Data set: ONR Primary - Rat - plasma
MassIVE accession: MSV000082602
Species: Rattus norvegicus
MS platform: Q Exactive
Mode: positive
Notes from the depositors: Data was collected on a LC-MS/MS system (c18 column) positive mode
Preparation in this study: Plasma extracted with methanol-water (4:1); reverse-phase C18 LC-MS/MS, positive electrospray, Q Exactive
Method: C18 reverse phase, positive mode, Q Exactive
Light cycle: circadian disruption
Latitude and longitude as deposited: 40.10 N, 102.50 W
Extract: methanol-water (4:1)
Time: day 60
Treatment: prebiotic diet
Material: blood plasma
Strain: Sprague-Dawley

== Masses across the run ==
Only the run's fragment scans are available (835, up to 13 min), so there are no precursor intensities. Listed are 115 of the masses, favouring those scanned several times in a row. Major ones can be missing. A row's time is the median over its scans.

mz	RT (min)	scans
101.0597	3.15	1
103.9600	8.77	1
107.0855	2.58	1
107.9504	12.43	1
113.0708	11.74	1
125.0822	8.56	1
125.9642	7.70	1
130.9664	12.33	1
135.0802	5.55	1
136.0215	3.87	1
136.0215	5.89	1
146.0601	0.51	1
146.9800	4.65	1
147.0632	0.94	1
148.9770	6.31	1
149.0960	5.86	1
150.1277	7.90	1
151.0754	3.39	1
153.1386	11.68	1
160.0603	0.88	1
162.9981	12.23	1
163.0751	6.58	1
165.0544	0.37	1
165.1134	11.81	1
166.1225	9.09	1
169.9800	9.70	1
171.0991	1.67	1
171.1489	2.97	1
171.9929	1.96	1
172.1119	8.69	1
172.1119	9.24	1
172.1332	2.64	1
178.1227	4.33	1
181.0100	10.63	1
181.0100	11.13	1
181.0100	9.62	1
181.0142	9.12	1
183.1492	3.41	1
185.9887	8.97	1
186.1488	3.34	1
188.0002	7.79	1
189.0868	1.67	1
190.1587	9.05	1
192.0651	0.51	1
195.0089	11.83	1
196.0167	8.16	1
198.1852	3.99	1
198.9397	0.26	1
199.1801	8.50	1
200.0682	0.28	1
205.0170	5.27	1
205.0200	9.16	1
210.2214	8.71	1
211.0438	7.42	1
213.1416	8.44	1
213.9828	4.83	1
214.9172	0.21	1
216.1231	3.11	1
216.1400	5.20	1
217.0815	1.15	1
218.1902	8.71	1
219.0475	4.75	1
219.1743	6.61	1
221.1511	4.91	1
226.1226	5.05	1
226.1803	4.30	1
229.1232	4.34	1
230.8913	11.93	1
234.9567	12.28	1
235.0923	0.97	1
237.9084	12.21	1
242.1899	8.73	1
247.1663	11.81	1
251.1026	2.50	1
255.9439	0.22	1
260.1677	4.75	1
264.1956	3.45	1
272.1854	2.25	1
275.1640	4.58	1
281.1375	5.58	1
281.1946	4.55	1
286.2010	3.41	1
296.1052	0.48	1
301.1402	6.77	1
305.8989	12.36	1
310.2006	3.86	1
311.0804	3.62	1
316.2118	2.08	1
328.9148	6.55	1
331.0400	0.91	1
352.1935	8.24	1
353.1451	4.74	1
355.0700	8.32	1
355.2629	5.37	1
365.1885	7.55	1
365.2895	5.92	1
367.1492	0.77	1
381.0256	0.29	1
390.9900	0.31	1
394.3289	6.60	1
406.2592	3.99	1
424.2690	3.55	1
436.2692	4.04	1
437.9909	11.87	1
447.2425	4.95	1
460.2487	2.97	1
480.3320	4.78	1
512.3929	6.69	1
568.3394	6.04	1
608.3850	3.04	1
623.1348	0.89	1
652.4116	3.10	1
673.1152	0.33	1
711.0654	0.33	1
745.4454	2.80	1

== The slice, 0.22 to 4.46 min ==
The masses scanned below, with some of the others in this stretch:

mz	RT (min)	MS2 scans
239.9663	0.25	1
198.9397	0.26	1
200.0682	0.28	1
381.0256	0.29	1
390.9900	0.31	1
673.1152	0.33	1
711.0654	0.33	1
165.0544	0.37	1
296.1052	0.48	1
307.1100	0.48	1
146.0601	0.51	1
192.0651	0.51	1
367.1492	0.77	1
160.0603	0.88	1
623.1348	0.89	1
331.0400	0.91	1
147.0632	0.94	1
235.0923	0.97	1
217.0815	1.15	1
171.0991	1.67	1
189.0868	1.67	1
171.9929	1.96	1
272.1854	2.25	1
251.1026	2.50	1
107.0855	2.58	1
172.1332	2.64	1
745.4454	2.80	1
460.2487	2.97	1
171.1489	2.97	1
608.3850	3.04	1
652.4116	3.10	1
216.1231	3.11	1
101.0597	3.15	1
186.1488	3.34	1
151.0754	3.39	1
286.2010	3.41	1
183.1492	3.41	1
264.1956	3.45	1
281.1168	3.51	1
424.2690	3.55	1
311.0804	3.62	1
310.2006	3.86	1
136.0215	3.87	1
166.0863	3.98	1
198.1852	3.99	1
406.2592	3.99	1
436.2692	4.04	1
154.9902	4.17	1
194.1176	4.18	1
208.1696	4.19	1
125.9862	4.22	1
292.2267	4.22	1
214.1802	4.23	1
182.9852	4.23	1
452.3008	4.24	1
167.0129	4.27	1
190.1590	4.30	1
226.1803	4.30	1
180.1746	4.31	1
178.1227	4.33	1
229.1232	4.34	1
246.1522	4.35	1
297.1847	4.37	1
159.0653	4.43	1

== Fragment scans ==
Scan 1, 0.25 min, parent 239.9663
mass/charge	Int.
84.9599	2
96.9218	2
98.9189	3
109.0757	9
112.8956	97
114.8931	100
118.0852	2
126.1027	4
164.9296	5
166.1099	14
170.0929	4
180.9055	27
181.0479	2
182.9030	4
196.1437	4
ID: Reads as inorganic or metal-containing ion. (p = 0.80)

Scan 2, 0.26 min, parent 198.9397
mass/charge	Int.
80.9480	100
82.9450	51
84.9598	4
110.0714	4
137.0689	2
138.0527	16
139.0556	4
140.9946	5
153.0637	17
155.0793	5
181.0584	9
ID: Reads as inorganic or metal-containing ion. (p = 0.80)

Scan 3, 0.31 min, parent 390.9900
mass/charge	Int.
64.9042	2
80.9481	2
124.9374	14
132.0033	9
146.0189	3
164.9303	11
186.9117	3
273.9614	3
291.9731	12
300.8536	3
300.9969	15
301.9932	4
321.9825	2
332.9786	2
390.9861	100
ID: Reads as inorganic or metal-containing ion. (p = 0.65)

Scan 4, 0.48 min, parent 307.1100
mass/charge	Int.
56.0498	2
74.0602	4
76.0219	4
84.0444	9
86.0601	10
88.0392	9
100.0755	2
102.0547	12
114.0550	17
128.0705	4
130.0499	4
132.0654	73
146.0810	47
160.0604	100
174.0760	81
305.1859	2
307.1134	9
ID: By mass alone: 146.0810 C6H12NO3+, 132.0654 C5H10NO3+, 114.0550 C5H8NO2+, 102.0547 C4H8NO2+, 88.0392 C3H6NO2+, 86.0601 C4H8NO+, 84.0444 C4H6NO+. Formula: undetermined. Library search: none.

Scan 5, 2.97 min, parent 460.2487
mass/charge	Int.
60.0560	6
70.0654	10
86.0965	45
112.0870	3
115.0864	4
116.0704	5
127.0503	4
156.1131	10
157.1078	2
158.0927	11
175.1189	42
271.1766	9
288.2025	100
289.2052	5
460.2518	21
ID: C18H34N7O7+; most likely C18H33N7O7 as [M+H]+. No structure assigned. (p = 0.74). Likely class: Polypeptides.
Peaks:
  460.2518 = C18H34N7O7+ (precursor)
  288.2025 = C12H26N5O3+
  271.1766 = C12H23N4O3+
  175.1189 = C6H15N4O2+
  158.0927 = C6H12N3O2+
  156.1131 = C7H14N3O+
  116.0704 = C5H10NO2+
  115.0864 = C5H11N2O+
  86.0965 = C5H12N+
  70.0654 = C4H8N+

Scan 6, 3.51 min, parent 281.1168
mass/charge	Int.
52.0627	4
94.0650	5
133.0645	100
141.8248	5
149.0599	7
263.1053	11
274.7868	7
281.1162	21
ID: Ion formula C18H17O3+; adduct and structure open. (p = 0.98).
Peaks:
  281.1162 = C18H17O3+ (precursor)
  149.0599 = C9H9O2+
  133.0645 = C9H9O+

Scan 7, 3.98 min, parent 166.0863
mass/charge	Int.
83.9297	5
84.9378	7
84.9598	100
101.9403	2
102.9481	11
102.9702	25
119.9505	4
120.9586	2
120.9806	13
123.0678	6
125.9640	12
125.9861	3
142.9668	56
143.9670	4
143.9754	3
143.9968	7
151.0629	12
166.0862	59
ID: Ion formula C9H12NO2+; adduct and structure open. Much of the strong signal is not assigned to this ion.

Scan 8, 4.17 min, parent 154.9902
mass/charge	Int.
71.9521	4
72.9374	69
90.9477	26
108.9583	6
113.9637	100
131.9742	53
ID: Reads as inorganic or metal-containing ion. (p = 0.80)

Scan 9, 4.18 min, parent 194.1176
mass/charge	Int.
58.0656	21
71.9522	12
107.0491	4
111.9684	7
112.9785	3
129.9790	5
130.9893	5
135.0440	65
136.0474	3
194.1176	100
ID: C11H16NO2+; most likely C11H16NO2 as [M]+. No structure assigned. (p = 0.81).
Ranked candidates for C11H16NO2 [M]+:
  (4-carboxyphenyl)methyl-trimethylazanium, C[N+](C)(C)Cc1ccc(C(=O)O)cc1 (0.48)
  (3-carboxyphenyl)methyl-trimethylazanium, C[N+](C)(C)Cc1cccc(C(=O)O)c1 (0.03)
  none of these (0.49)
Peaks:
  194.1176 = C11H16NO2+ (precursor)
  135.0440 = C8H7O2+ loss of C3H9N
  107.0491 = C7H7O+ loss of C4H9NO
  58.0656 = C3H8N+

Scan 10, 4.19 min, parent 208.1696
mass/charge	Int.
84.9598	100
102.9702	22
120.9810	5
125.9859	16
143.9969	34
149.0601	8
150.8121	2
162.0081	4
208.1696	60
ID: Ion formula probably C13H22NO+. Another ion of the same compound would help confirm this. Much of the strong signal is not assigned to this ion.

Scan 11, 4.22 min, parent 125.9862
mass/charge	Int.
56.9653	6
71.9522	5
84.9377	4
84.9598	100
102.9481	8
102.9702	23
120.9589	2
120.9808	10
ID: Reads as inorganic or metal-containing ion. (p = 0.80)

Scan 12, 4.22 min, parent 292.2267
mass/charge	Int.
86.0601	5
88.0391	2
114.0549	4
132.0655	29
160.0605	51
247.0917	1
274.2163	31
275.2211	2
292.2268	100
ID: Ion formula probably C18H30NO2+.

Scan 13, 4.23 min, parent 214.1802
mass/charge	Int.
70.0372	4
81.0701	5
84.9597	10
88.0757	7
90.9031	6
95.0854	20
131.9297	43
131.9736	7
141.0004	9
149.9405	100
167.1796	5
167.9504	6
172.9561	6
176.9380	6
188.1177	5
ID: Ion formula probably C12H24NO2+. This spectrum alone may not be enough to confirm it. Much of the strong signal is not assigned to this ion.

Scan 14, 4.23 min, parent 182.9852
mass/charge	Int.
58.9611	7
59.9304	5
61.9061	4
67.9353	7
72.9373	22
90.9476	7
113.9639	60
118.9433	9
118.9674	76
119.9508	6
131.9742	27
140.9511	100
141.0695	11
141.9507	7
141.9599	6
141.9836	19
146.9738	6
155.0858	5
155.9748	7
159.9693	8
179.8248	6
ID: Reads as inorganic or metal-containing ion. (p = 0.80)

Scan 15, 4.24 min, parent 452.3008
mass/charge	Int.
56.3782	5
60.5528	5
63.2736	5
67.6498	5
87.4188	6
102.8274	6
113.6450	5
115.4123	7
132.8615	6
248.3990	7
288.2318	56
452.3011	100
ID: Ion formula probably C25H42NO6+. A better scan would help confirm this. (p = 0.82).
Peaks:
  452.3011 = C25H42NO6+ (precursor)
  288.2318 = C19H30NO+

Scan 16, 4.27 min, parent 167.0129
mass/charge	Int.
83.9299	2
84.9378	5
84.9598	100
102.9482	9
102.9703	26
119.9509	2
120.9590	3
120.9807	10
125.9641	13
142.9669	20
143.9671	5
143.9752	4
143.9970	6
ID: Reads as inorganic or metal-containing ion. (p = 0.80)

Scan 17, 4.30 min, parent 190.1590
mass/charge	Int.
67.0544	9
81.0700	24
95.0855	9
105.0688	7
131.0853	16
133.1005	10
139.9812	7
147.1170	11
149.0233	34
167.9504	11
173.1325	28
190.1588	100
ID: Ion formula C13H20N+; adduct and structure open. (p = 0.99).
Peaks:
  190.1588 = C13H20N+ (precursor)
  173.1325 = C13H17+ loss of NH3
  147.1170 = C11H15+ loss of C2H5N
  133.1005 = C10H13+ loss of C3H7N
  131.0853 = C10H11+ loss of C3H9N
  95.0855 = C7H11+ loss of C6H9N
  81.0700 = C6H9+
  67.0544 = C5H7+

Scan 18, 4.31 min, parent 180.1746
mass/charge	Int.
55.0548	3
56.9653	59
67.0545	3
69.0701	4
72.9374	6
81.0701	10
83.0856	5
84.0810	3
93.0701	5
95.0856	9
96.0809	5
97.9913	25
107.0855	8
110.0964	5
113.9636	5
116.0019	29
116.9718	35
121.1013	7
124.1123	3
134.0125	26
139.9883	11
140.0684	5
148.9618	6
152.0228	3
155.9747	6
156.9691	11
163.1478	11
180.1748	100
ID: Ion formula C12H22N+; adduct and structure open. A better scan would help confirm this. Much of the strong signal is not assigned to this ion.

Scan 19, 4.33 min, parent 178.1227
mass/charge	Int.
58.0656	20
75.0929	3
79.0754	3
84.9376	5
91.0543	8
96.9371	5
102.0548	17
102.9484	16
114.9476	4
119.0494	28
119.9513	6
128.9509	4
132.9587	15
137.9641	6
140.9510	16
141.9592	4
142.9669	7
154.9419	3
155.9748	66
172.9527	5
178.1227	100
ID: Ion formula C11H16NO+; adduct and structure open. A better scan would help confirm this.

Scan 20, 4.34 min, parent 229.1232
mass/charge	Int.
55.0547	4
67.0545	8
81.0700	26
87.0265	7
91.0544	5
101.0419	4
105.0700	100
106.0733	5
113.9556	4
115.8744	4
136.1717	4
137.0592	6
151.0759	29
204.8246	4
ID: Mass differences fit C6H6 to 151.0759. By mass alone: 151.0759 C9H11O2+, 105.0700 C8H9+, 91.0544 C7H7+, 81.0700 C6H9+, 67.0545 C5H7+. Formula: undetermined. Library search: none.

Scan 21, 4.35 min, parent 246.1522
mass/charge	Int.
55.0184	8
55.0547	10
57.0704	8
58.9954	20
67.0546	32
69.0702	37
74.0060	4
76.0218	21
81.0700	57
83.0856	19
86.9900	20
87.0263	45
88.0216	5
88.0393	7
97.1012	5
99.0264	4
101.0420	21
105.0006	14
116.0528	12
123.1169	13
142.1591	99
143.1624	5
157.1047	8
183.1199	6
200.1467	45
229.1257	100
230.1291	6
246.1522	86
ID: Likely 2-octyl-1,3-thiazolidine-4-carboxylic acid, CCCCCCCCC1NC(C(=O)O)CS1 (C12H23NO2S, [M+H]+). (p = 0.70). Likely class: Carboxylic acids and derivatives.
Ranked candidates for C12H23NO2S [M+H]+:
  2-octyl-1,3-thiazolidine-4-carboxylic acid, CCCCCCCCC1NC(C(=O)O)CS1 (0.70)
  none of these (0.30)
Peaks:
  246.1522 = C12H24NO2S+ (precursor)
  229.1257 = C12H21O2S+ loss of NH3
  200.1467 = C11H22NS+ loss of CH2O2
  183.1199 = C11H19S+ loss of CH5NO2
  157.1047 = C9H17S+ loss of C3H7NO2
  142.1591 = C9H20N+
  123.1169 = C9H15+
  116.0528 = C5H10NS+
  105.0006 = C3H5O2S+
  101.0420 = C5H9S+
  97.1012 = C7H13+
  88.0393 = C3H6NO2+
  88.0216 = C3H6NS+
  87.0263 = C4H7S+
  86.9900 = C3H3OS+
  83.0856 = C6H11+
  81.0700 = C6H9+
  76.0218 = C2H6NS+
  69.0702 = C5H9+
  67.0546 = C5H7+
  58.9954 = C2H3S+
  57.0704 = C4H9+
  55.0547 = C4H7+
  55.0184 = C3H3O+

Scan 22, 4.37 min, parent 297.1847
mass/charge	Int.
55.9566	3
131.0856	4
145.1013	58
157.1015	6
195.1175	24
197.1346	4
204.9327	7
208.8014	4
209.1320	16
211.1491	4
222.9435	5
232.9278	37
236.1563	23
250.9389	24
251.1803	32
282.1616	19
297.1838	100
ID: Ion formula probably C20H25O2+. (p = 0.76).
Ranked candidates for C20H26O3 [M+H-H2O]+:
  Aquilarabietic acid H, C=C(C)c1ccc2c(c1)C(O)CC1C(C)(C(=O)O)CCCC21C (0.06)
  CC1=C(C(=O)O)CCC2(C)c3ccc(C(C)(C)O)cc3CCC12 (0.04)
  none of these (0.90)
Peaks:
  297.1838 = C20H25O2+ (precursor)
  282.1616 = C19H22O2+•
  251.1803 = C19H23+ loss of CH2O2
  236.1563 = C18H20+•
  209.1320 = C16H17+ loss of C4H8O2
  195.1175 = C15H15+
  157.1015 = C12H13+
  145.1013 = C11H13+
  131.0856 = C10H11+

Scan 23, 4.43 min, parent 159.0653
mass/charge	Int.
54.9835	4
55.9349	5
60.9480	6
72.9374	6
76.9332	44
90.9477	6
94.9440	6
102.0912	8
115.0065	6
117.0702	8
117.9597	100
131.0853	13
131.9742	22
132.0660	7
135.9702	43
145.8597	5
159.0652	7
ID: Ion formula probably C7H11O4+. A better scan would help confirm this. Much of the strong signal is not assigned to this ion.

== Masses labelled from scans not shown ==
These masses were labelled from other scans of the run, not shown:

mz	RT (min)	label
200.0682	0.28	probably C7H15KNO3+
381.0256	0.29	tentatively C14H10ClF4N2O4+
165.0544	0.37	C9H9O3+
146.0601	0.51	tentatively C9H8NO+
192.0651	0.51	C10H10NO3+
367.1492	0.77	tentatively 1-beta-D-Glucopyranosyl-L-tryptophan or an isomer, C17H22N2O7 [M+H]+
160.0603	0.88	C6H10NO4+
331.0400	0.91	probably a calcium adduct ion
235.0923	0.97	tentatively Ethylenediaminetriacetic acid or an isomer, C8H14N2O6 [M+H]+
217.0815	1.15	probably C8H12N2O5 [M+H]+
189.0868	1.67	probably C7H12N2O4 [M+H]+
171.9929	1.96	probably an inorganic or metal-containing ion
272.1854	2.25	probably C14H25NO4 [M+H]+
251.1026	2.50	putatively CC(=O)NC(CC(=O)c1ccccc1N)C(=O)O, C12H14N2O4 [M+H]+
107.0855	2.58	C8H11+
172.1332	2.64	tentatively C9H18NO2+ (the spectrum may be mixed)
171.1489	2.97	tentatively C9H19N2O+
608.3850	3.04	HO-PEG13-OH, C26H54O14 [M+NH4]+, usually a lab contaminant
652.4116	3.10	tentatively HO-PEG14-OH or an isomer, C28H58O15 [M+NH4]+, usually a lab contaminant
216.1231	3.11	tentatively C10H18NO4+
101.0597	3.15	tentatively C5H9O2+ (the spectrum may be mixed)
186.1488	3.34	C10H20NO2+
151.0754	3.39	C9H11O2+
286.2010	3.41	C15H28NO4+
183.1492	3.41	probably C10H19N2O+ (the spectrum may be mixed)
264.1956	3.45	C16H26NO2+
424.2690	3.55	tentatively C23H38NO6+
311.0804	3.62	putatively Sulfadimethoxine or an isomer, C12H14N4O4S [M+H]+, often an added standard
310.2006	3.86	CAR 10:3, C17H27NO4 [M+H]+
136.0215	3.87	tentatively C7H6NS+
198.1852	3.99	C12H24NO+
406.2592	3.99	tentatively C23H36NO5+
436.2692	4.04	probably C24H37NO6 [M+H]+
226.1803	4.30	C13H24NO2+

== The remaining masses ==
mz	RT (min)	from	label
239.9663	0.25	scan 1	probably an inorganic or metal-containing ion
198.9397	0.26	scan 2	probably an inorganic or metal-containing ion
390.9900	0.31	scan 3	probably an inorganic or metal-containing ion
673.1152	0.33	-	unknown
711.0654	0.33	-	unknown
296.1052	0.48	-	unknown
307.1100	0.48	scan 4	unknown
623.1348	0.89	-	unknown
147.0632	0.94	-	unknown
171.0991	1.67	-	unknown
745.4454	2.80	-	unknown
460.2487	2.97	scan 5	probably C18H33N7O7 [M+H]+
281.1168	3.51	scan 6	C18H17O3+
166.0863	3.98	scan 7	probably C9H12NO2+ (the spectrum may be mixed)
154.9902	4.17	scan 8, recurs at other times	probably an inorganic or metal-containing ion (perhaps background, or a peak's tail)
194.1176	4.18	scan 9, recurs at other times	probably C11H16NO2 [M]+ (perhaps background, or a peak's tail)
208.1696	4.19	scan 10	tentatively C13H22NO+ (the spectrum may be mixed)
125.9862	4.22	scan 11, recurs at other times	probably an inorganic or metal-containing ion (perhaps background, or a peak's tail)
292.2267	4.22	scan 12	tentatively C18H30NO2+
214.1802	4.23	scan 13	tentatively C12H24NO2+ (the spectrum may be mixed)
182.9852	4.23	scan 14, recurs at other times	probably an inorganic or metal-containing ion (perhaps background, or a peak's tail)
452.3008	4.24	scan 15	tentatively C25H42NO6+
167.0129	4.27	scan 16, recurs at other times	probably an inorganic or metal-containing ion (perhaps background, or a peak's tail)
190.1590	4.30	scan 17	C13H20N+
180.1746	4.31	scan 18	probably C12H22N+ (the spectrum may be mixed)
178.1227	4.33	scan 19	probably C11H16NO+
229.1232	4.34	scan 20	unknown
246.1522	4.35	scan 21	likely 2-octyl-1,3-thiazolidine-4-carboxylic acid, C12H23NO2S [M+H]+
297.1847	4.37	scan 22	tentatively C20H25O2+
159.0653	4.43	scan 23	tentatively C7H11O4+ (the spectrum may be mixed)